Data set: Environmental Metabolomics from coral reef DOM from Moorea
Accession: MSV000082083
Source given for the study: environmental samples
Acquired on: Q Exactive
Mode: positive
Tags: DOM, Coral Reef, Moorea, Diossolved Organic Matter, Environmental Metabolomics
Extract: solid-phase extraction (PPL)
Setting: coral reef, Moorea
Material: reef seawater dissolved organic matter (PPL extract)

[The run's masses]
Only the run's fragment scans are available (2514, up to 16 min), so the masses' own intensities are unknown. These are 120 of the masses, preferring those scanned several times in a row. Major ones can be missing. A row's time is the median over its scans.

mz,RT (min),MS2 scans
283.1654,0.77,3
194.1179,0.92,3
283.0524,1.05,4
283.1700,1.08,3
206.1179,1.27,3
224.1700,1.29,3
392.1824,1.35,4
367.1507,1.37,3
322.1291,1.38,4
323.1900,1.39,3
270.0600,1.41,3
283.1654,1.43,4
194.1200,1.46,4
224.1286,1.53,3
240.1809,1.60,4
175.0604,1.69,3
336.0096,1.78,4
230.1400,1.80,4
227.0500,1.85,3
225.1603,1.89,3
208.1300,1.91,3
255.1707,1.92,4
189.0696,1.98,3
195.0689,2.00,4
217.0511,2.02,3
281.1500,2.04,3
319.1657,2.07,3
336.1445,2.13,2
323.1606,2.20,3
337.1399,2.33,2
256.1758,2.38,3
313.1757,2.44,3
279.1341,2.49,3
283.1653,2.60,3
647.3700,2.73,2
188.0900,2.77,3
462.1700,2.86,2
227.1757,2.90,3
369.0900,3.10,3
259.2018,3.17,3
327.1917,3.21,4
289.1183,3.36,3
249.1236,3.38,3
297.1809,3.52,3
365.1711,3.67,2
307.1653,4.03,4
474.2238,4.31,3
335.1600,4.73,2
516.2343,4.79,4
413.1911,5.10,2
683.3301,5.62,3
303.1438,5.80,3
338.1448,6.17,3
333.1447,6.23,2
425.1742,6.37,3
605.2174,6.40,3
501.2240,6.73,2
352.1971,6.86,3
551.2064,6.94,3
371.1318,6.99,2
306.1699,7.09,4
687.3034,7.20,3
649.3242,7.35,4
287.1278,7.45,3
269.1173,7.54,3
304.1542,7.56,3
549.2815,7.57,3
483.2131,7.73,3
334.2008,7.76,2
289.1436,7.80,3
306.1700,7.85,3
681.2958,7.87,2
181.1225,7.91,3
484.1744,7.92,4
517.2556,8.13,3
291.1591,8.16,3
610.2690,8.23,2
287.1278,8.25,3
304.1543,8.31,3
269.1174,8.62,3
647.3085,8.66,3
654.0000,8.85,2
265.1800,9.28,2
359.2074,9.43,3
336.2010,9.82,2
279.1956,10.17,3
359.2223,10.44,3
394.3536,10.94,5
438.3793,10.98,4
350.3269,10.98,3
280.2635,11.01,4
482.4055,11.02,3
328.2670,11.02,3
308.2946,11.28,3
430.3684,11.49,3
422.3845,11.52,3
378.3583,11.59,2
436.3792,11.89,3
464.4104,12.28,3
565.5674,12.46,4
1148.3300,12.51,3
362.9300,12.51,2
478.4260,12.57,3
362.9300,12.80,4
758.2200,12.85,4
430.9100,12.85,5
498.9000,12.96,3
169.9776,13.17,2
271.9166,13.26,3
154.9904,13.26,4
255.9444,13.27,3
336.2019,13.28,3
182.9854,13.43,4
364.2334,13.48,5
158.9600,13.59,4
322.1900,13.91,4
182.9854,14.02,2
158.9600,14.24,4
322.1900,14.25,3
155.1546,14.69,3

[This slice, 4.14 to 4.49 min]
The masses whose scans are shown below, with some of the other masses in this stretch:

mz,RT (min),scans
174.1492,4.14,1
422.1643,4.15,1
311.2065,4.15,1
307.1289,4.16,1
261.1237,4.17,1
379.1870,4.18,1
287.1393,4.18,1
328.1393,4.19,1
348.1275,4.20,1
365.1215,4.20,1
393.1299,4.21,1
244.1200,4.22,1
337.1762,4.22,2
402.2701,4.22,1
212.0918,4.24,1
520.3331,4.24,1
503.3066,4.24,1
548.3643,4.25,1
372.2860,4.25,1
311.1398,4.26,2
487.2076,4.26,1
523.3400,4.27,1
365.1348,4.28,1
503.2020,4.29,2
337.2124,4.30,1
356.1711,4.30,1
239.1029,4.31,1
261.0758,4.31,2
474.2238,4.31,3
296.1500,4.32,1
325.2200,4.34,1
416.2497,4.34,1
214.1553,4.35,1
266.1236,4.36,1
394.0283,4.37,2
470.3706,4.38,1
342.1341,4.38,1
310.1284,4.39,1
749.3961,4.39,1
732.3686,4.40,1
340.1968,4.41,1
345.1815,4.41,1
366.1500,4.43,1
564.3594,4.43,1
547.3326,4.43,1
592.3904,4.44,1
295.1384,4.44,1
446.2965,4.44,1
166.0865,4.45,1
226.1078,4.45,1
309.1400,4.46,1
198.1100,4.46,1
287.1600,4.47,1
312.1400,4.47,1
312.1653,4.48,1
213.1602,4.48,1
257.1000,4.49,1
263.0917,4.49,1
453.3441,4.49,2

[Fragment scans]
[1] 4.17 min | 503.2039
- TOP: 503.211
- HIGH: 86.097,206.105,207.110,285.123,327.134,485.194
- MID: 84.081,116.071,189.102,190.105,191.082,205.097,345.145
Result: Candidate ion formulas, none certain: C25H31N2O9+ 0.44. Losses from the precursor: H2O to 485.194. By mass alone: 116.071 C5H10NO2+, 86.097 C5H12N+, 84.081 C5H10N+.

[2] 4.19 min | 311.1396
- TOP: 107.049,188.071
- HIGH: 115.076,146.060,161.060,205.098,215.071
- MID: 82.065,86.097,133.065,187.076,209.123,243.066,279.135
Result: [M+H]+ of C18H18N2O3; a weak lead is O=C(O)C(Cc1c[nH]c2ccccc12)NCc1ccc(O)cc1 or something close to it.
Chance of each structure for C18H18N2O3 [M+H]+: O=C(O)C(Cc1c[nH]c2ccccc12)NCc1ccc(O)cc1, p=0.16; something else, p=0.84
Peaks: 215.071: C13H11O3+ loss of C5H8N2; 205.098: C11H13N2O2+; 188.071: C11H10NO2+; 187.076: C12H11O2+; 161.060: C10H9O2+; 146.060: C9H8NO+; 133.065: C9H9O+; 115.076: C6H11O2+; 107.049: C7H7O+; 86.097: C5H12N+; 82.065: C5H8N+

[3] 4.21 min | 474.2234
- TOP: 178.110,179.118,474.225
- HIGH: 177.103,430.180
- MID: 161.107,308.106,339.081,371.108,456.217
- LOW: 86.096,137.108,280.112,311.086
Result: Ion formula probably C24H32N3O7+. This ion alone may not settle the call.
Peaks: 474.225: C24H32N3O7+ precursor; 179.118: C10H15N2O+; 178.110: C10H14N2O+•; 177.103: C10H13N2O+; 161.107: C10H13N2+

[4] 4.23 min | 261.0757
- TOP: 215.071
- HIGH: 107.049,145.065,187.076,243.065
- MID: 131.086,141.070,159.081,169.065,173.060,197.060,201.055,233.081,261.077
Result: The ion is C14H13O5+.
Peaks: 261.077: C14H13O5+ precursor; 243.065: C14H11O4+ loss of H2O; 233.081: C13H13O4+ loss of CO; 215.071: C13H11O3+ loss of CH2O2; 201.055: C12H9O3+ loss of C2H4O2; 197.060: C13H9O2+ loss of CH2O2 + H2O; 187.076: C12H11O2+ loss of C2H2O3; 173.060: C11H9O2+ loss of C3H4O3; 169.065: C12H9O+ loss of C2H4O4; 159.081: C11H11O+; 145.065: C10H9O+; 141.070: C11H9+; 131.086: C10H11+; 107.049: C7H7O+

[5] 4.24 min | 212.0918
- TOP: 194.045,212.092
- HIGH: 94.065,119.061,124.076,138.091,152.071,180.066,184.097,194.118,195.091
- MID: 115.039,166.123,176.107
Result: Ion formula probably C10H14NO4+.
Peaks: 212.092: C10H14NO4+ precursor; 184.097: C9H14NO3+ loss of CO; 180.066: C9H10NO3+ loss of CH4O; 152.071: C8H10NO2+ loss of C2H4O2; 138.091: C8H12NO+ loss of C2H2O3; 124.076: C7H10NO+ loss of C3H4O3; 115.039: C5H7O3+ loss of C5H7NO; 94.065: C6H8N+

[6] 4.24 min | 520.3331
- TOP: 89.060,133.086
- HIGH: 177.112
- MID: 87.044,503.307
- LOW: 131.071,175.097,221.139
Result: Neutral formula C22H46O12 ([M+NH4]+); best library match undecaethylene glycol, SMILES OCCOCCOCCOCCOCCOCCOCCOCCOCCOCCOCCO.
Peaks: 503.307: C22H47O12+ loss of NH3; 221.139: C10H21O5+ from *CCOCCOCCOCCOCCO; 177.112: C8H17O4+ from *CCOCCOCCOCCO; 175.097: C8H15O4+; 133.086: C6H13O3+ from *CCOCCOCCO; 131.071: C6H11O3+; 89.060: C4H9O2+ from *CCOCCO; 87.044: C4H7O2+

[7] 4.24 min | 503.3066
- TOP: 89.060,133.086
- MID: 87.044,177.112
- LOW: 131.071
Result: Comes out with scan 6, and together they fit one molecule, C22H46O12, as [M+NH4]+ there and [M+H]+ here. Putatively undecaethylene glycol (C22H46O12, [M+H]+): OCCOCCOCCOCCOCCOCCOCCOCCOCCOCCOCCO.
Peaks: 177.112: C8H17O4+ from *CCOCCOCCOCCO; 133.086: C6H13O3+ from *CCOCCOCCO; 131.071: C6H11O3+; 89.060: C4H9O2+ from *CCOCCO; 87.044: C4H7O2+

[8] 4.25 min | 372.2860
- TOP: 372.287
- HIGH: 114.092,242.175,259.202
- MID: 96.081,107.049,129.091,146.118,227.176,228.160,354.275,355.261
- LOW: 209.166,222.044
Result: Likely formula C19H37N3O4 ([M+H]+, ion C19H38N3O4+).
Chance of each structure for C19H37N3O4 [M+H]+: COC(=O)CCCCCNC(=O)CCCCCNC(=O)CCCCCN (in silico), p=0.17; something else, p=0.83
Peaks: 372.287: C19H38N3O4+ precursor; 355.261: C19H35N2O4+ loss of NH3; 354.275: C19H36N3O3+ loss of H2O; 259.202: C13H27N2O3+; 242.175: C13H24NO3+; 228.160: C12H22NO3+; 227.176: C12H23N2O2+; 209.166: C12H21N2O+; 146.118: C7H16NO2+; 129.091: C7H13O2+; 114.092: C6H12NO+; 107.049: C7H7O+; 96.081: C6H10N+

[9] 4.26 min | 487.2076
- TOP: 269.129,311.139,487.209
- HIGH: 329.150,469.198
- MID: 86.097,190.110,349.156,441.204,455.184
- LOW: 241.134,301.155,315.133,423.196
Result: Likely formula C25H30N2O8 ([M+H]+, ion C25H31N2O8+).
Peaks: 487.209: C25H31N2O8+ precursor; 469.198: C25H29N2O7+ loss of H2O; 441.204: C24H29N2O6+ loss of CH2O2; 349.156: C21H21N2O3+; 329.150: C18H21N2O4+; 311.139: C18H19N2O3+; 269.129: C16H17N2O2+; 86.097: C5H12N+

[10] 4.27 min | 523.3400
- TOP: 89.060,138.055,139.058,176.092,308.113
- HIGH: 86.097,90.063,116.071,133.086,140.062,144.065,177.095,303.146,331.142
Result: By mass alone: 144.065 C6H10NO3+, 138.055 C7H8NO2+, 133.086 C6H13O3+, 116.071 C5H10NO2+, 89.060 C4H9O2+, 86.097 C5H12N+.

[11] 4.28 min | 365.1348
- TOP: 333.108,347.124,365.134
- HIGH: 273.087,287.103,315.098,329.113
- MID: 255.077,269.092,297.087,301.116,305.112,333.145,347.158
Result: Likely formula C17H20N2O7 ([M+H]+, ion C17H21N2O7+).
Peaks: 365.134: C17H21N2O7+ precursor; 347.124: C17H19N2O6+ loss of H2O; 333.108: C16H17N2O6+ loss of CH4O; 329.113: C17H17N2O5+ loss of 2 H2O; 315.098: C16H15N2O5+; 305.112: C15H17N2O5+ loss of C2H4O2; 297.087: C16H13N2O4+; 287.103: C15H15N2O4+ loss of C2H6O3; 273.087: C14H13N2O4+ loss of C3H8O3; 269.092: C15H13N2O3+; 255.077: C14H11N2O3+

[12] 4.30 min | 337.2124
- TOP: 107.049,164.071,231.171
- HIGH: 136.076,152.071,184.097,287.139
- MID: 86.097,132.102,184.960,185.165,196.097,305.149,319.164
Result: Likely formula C18H28N2O4 ([M+H]+, ion C18H29N2O4+).
Peaks: 231.171: C11H23N2O3+; 196.097: C10H14NO3+; 185.165: C10H21N2O+; 184.097: C9H14NO3+; 164.071: C9H10NO2+; 152.071: C8H10NO2+; 136.076: C8H10NO+; 132.102: C6H14NO2+; 107.049: C7H7O+; 86.097: C5H12N+

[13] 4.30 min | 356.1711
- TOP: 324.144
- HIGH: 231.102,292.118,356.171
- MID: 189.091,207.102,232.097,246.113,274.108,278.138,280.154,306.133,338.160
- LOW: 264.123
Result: The ion is C17H26NO7+.
Peaks: 356.171: C17H26NO7+ precursor; 338.160: C17H24NO6+ loss of H2O; 324.144: C16H22NO6+ loss of CH4O; 306.133: C16H20NO5+; 292.118: C15H18NO5+; 280.154: C15H22NO4+ loss of C2H4O3; 278.138: C15H20NO4+ loss of C2H6O3; 274.108: C15H16NO4+; 246.113: C14H16NO3+; 231.102: C14H15O3+; 207.102: C12H15O3+; 189.091: C12H13O2+

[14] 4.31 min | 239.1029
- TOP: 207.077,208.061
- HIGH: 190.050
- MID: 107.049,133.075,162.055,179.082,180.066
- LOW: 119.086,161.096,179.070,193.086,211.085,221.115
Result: The ion is C11H15N2O4+.
Peaks: 208.061: C10H10NO4+ loss of CH5N; 207.077: C10H11N2O3+ loss of CH4O; 190.050: C10H8NO3+; 180.066: C9H10NO3+ loss of C2H5NO; 179.082: C9H11N2O2+ loss of C2H4O2; 162.055: C9H8NO2+ loss of C2H7NO2; 133.075: C8H9N2+; 107.049: C7H7O+

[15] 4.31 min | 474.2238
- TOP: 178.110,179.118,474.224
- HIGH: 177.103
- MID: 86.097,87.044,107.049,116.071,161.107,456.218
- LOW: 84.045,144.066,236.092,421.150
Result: Ion formula probably C24H32N3O7+. This ion alone may not settle the call.
Peaks: 474.224: C24H32N3O7+ precursor; 179.118: C10H15N2O+; 178.110: C10H14N2O+•; 177.103: C10H13N2O+; 161.107: C10H13N2+; 116.071: C5H10NO2+; 107.049: C7H7O+; 87.044: C4H7O2+; 86.097: C5H12N+

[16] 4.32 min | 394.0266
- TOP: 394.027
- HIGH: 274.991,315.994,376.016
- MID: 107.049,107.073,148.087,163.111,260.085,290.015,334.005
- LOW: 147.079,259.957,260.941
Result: Candidate ion formulas, none certain: C16H13ClN3O5S+ 0.70. If right, neutral C16H12ClN3O5S, [M+H]+. Under C16H13ClN3O5S+: assigned product ions: 376.016 C16H11ClN3O4S+, 334.005 C14H9ClN3O3S+, 315.994 C14H7ClN3O2S+, 290.015 C13H9ClN3OS+, 148.087 C8H10N3+, 107.049 C7H7O+. Losses from the precursor: H2O to 376.016, C2H4O2 to 334.005.

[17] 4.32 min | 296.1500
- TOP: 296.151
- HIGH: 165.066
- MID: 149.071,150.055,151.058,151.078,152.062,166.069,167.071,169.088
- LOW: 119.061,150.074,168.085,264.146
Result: By mass alone: 167.071 C9H11O3+, 119.061 C7H7N2+.

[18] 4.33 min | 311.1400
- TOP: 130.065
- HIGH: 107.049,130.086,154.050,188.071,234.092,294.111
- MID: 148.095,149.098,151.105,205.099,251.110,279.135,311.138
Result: [M+H]+ of C18H18N2O3; a weak lead is O=C(O)C(Cc1c[nH]c2ccccc12)NCc1ccc(O)cc1 or something close to it.
Chance of each structure for C18H18N2O3 [M+H]+: O=C(O)C(Cc1c[nH]c2ccccc12)NCc1ccc(O)cc1, p=0.30; something else, p=0.70
Peaks: 311.138: C18H19N2O3+ precursor; 234.092: C16H12NO+ loss of C2H7NO2; 188.071: C11H10NO2+; 154.050: C7H8NO3+; 130.086: C6H12NO2+; 130.065: C9H8N+; 107.049: C7H7O+

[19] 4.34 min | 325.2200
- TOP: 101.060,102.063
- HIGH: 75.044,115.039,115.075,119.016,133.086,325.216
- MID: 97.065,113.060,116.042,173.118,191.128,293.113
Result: By mass alone: 115.075 C6H11O2+, 115.039 C5H7O3+, 113.060 C6H9O2+, 101.060 C5H9O2+, 97.065 C6H9O+, 75.044 C3H7O2+.

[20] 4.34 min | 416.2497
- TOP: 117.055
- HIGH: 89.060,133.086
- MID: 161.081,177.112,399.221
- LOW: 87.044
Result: [M+NH4]+ of C17H34O10; a weak lead is COC(=O)COCCOCCOCCOCCOCCOCCOCCO or something close to it.
Chance of each structure for C17H34O10 [M+NH4]+: COC(=O)COCCOCCOCCOCCOCCOCCOCCO, p=0.38; something else, p=0.62
Peaks: 177.112: C8H17O4+; 161.081: C7H13O4+; 133.086: C6H13O3+; 117.055: C5H9O3+; 89.060: C4H9O2+

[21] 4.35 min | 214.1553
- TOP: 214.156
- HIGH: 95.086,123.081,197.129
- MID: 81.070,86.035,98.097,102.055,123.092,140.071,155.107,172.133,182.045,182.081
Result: Likely formula C10H19N3O2 ([M+H]+, ion C10H20N3O2+).
Peaks: 214.156: C10H20N3O2+ precursor; 197.129: C10H17N2O2+ loss of NH3; 172.133: C9H18NO2+ loss of CH2N2; 155.107: C9H15O2+ loss of CH5N3; 140.071: C7H10NO2+ loss of C3H10N2; 123.092: C7H11N2+ loss of C3H9NO2; 123.081: C8H11O+ loss of C2H9N3O; 102.055: C4H8NO2+; 98.097: C6H12N+; 95.086: C7H11+; 81.070: C6H9+

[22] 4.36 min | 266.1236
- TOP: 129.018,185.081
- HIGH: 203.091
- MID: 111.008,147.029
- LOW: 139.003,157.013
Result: Tentatively 2-(2-butoxy-2-oxoethyl)-2-hydroxybutanedioic acid, CCCCOC(=O)CC(O)(CC(=O)O)C(=O)O (C10H16O7, [M+NH4]+).
Chance of each structure for C10H16O7 [M+NH4]+: 2-(2-butoxy-2-oxoethyl)-2-hydroxybutanedioic acid, CCCCOC(=O)CC(O)(CC(=O)O)C(=O)O, p=0.60; something else, p=0.40
Peaks: 203.091: C9H15O5+ loss of CH5NO2; 185.081: C9H13O4+; 147.029: C5H7O5+; 129.018: C5H5O4+; 111.008: C5H3O3+

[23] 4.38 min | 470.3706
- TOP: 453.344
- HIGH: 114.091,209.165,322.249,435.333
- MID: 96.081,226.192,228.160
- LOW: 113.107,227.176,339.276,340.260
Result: Tentatively O=C1CCCCCNC(=O)CCCCCNC(=O)CCCCCNC(=O)CCCCCN1 (C24H44N4O4, [M+NH4]+).
Chance of each structure for C24H44N4O4 [M+NH4]+: O=C1CCCCCNC(=O)CCCCCNC(=O)CCCCCNC(=O)CCCCCN1, p=0.63; something else, p=0.37
Peaks: 453.344: C24H45N4O4+ loss of NH3; 435.333: C24H43N4O3+ loss of H2O + NH3; 322.249: C18H32N3O2+; 228.160: C12H22NO3+; 226.192: C12H24N3O+; 209.165: C12H21N2O+; 114.091: C6H12NO+; 96.081: C6H10N+

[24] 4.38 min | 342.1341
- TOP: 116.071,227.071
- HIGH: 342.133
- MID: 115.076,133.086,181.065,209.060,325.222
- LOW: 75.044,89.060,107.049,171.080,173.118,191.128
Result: Likely formula C19H19NO5 ([M+H]+, ion C19H20NO5+).
Peaks: 342.133: C19H20NO5+ precursor; 227.071: C14H11O3+; 209.060: C14H9O2+; 181.065: C13H9O+; 116.071: C5H10NO2+; 115.076: C6H11O2+

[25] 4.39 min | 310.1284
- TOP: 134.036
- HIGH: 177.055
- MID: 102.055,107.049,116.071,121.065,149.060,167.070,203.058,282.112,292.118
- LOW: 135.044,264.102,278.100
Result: Likely formula C15H19NO6 ([M+H]+, ion C15H20NO6+).
Peaks: 292.118: C15H18NO5+ loss of H2O; 177.055: C10H9O3+; 167.070: C9H11O3+; 149.060: C9H9O2+; 134.036: C8H6O2+•; 121.065: C8H9O+; 116.071: C5H10NO2+; 107.049: C7H7O+; 102.055: C4H8NO2+

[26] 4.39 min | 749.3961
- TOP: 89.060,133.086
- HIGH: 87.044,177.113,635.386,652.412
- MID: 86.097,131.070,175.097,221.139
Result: Ion formula probably C28H65N2O18S+. This ion alone may not settle the call.
Peaks: 221.139: C10H21O5+; 177.113: C8H17O4+; 175.097: C8H15O4+; 133.086: C6H13O3+; 131.070: C6H11O3+; 89.060: C4H9O2+; 87.044: C4H7O2+; 86.097: C5H12N+

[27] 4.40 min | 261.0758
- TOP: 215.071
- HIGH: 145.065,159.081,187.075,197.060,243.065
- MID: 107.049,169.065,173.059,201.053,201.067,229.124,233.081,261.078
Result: The ion is C14H13O5+.
Peaks: 261.078: C14H13O5+ precursor; 243.065: C14H11O4+ loss of H2O; 233.081: C13H13O4+ loss of CO; 215.071: C13H11O3+ loss of CH2O2; 197.060: C13H9O2+ loss of CH2O2 + H2O; 187.075: C12H11O2+ loss of C2H2O3; 169.065: C12H9O+ loss of C2H4O4; 159.081: C11H11O+; 145.065: C10H9O+; 107.049: C7H7O+

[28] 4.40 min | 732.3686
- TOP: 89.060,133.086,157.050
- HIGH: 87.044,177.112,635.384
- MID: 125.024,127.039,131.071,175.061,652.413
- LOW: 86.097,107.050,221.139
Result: Tentatively O=S(=O)(O)OCCOCCOCCOCCOCCOCCOCCOCCOCCOCCOCCOCCOCCOCCO (C28H58O18S, [M+NH4]+).
Chance of each structure for C28H58O18S [M+NH4]+: O=S(=O)(O)OCCOCCOCCOCCOCCOCCOCCOCCOCCOCCOCCOCCOCCOCCO, p=0.64; something else, p=0.36
Peaks: 635.384: C28H59O15+ loss of H3NO3S; 177.112: C8H17O4+; 175.061: C7H11O5+; 157.050: C7H9O4+; 133.086: C6H13O3+; 131.071: C6H11O3+; 127.039: C6H7O3+; 125.024: C6H5O3+; 89.060: C4H9O2+; 87.044: C4H7O2+

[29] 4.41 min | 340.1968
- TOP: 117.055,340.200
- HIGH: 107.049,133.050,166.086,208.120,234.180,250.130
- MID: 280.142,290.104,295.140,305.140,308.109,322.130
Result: By mass alone: 133.050 C5H9O4+, 117.055 C5H9O3+, 107.049 C7H7O+.

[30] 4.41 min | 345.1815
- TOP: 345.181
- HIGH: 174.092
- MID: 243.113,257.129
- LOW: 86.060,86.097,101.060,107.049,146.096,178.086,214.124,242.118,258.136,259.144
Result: Likely formula C19H24N2O4 ([M+H]+, ion C19H25N2O4+).
Peaks: 345.181: C19H25N2O4+ precursor; 259.144: C15H19N2O2+ loss of C4H6O2; 258.136: C15H18N2O2+•; 257.129: C15H17N2O2+ loss of C4H8O2; 243.113: C14H15N2O2+; 242.118: C15H16NO2+; 178.086: C10H12NO2+; 174.092: C11H12NO+; 146.096: C10H12N+; 107.049: C7H7O+; 101.060: C5H9O2+; 86.097: C5H12N+; 86.060: C4H8NO+

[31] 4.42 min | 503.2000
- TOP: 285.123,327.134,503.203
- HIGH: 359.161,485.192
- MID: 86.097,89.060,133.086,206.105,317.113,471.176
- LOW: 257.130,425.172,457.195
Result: By mass alone: 133.086 C6H13O3+, 89.060 C4H9O2+, 86.097 C5H12N+.

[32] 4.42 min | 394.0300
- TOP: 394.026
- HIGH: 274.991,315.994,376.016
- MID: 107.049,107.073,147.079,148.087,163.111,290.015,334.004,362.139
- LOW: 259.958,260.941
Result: By mass alone: 148.087 C8H10N3+, 107.049 C7H7O+.

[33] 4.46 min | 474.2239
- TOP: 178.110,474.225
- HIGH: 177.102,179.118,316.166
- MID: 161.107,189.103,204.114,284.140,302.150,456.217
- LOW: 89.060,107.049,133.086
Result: Candidate ion formulas, none certain: C24H32N3O7+ 0.81. If right, neutral C24H31N3O7, [M+H]+. Under C24H32N3O7+: assigned product ions: 316.166 C17H22N3O3+, 302.150 C16H20N3O3+, 284.140 C16H18N3O2+, 204.114 C11H14N3O+, 189.103 C11H13N2O+, 179.118 C10H15N2O+, 177.102 C10H13N2O+, 161.107 C10H13N2+, 107.049 C7H7O+.

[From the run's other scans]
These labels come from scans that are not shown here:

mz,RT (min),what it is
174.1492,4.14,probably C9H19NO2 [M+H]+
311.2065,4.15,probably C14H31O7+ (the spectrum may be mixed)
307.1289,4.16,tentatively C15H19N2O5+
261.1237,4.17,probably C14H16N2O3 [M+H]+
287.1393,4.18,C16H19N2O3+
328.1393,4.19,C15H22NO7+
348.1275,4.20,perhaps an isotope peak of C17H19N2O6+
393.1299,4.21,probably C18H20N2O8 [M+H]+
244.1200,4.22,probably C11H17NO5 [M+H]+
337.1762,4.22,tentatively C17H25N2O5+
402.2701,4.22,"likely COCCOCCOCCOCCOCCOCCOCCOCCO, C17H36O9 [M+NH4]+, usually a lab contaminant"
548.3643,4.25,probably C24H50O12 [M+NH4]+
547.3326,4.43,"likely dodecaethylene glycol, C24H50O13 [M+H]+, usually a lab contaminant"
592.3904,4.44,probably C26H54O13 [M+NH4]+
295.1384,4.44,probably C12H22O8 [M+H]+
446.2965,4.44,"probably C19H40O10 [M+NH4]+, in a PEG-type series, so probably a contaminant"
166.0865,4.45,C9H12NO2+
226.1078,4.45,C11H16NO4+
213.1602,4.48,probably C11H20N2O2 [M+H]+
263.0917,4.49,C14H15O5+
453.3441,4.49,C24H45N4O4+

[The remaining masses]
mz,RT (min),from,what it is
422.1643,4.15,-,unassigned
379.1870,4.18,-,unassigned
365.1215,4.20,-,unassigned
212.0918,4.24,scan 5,tentatively C10H14NO4+
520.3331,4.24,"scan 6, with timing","probably [M+NH4]+ of the molecule that gives 503.3066 (putatively undecaethylene glycol), usually a lab contaminant"
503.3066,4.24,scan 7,"putatively undecaethylene glycol, C22H46O12 [M+H]+, usually a lab contaminant"
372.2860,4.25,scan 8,probably C19H37N3O4 [M+H]+
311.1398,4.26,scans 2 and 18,"tentatively O=C(O)C(Cc1c[nH]c2ccccc12)NCc1ccc(O)cc1 or an isomer, C18H18N2O3 [M+H]+"
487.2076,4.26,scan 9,probably C25H30N2O8 [M+H]+
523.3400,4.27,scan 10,unassigned
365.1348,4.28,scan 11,probably C17H20N2O7 [M+H]+
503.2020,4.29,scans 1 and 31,unassigned
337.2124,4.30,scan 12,probably C18H28N2O4 [M+H]+
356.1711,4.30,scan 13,C17H26NO7+
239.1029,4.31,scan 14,C11H15N2O4+
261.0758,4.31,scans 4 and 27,C14H13O5+
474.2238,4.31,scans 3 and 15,tentatively C24H32N3O7+
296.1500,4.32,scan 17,unassigned
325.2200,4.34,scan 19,unassigned
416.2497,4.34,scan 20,"tentatively COC(=O)COCCOCCOCCOCCOCCOCCOCCO or an isomer, C17H34O10 [M+NH4]+, usually a lab contaminant"
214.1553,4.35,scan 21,probably C10H19N3O2 [M+H]+
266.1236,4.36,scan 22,"tentatively 2-(2-butoxy-2-oxoethyl)-2-hydroxybutanedioic acid, C10H16O7 [M+NH4]+"
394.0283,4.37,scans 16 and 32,unassigned
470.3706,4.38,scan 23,"tentatively O=C1CCCCCNC(=O)CCCCCNC(=O)CCCCCNC(=O)CCCCCN1, C24H44N4O4 [M+NH4]+, usually a lab contaminant"
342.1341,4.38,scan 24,probably C19H19NO5 [M+H]+
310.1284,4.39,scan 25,probably C15H19NO6 [M+H]+
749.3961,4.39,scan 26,tentatively C28H65N2O18S+
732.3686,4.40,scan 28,"tentatively O=S(=O)(O)OCCOCCOCCOCCOCCOCCOCCOCCOCCOCCOCCOCCOCCOCCO, C28H58O18S [M+NH4]+, usually a lab contaminant"
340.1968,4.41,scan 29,unassigned
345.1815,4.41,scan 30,probably C19H24N2O4 [M+H]+
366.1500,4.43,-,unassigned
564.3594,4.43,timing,"probably [M+NH4]+ of the molecule that gives 547.3326 (likely dodecaethylene glycol), usually a lab contaminant"
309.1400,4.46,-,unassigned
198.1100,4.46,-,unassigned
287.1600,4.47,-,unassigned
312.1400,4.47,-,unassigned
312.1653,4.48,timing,probably [M+NH4]+ of the molecule that gives 295.1384 (C12H22O8)
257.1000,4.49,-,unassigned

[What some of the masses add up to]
- At 4.24 min, 2 masses probably come from one molecule, putatively undecaethylene glycol (C22H46O12), usually a lab contaminant: 503.3066 [M+H]+ and 520.3331 [M+NH4]+.
- At 4.43 min, 2 masses probably come from one molecule, likely dodecaethylene glycol (C24H50O13), usually a lab contaminant: 547.3326 [M+H]+ and 564.3594 [M+NH4]+.
- At 4.44 min, 2 masses probably come from one molecule, C12H22O8: 295.1384 [M+H]+ and 312.1653 [M+NH4]+.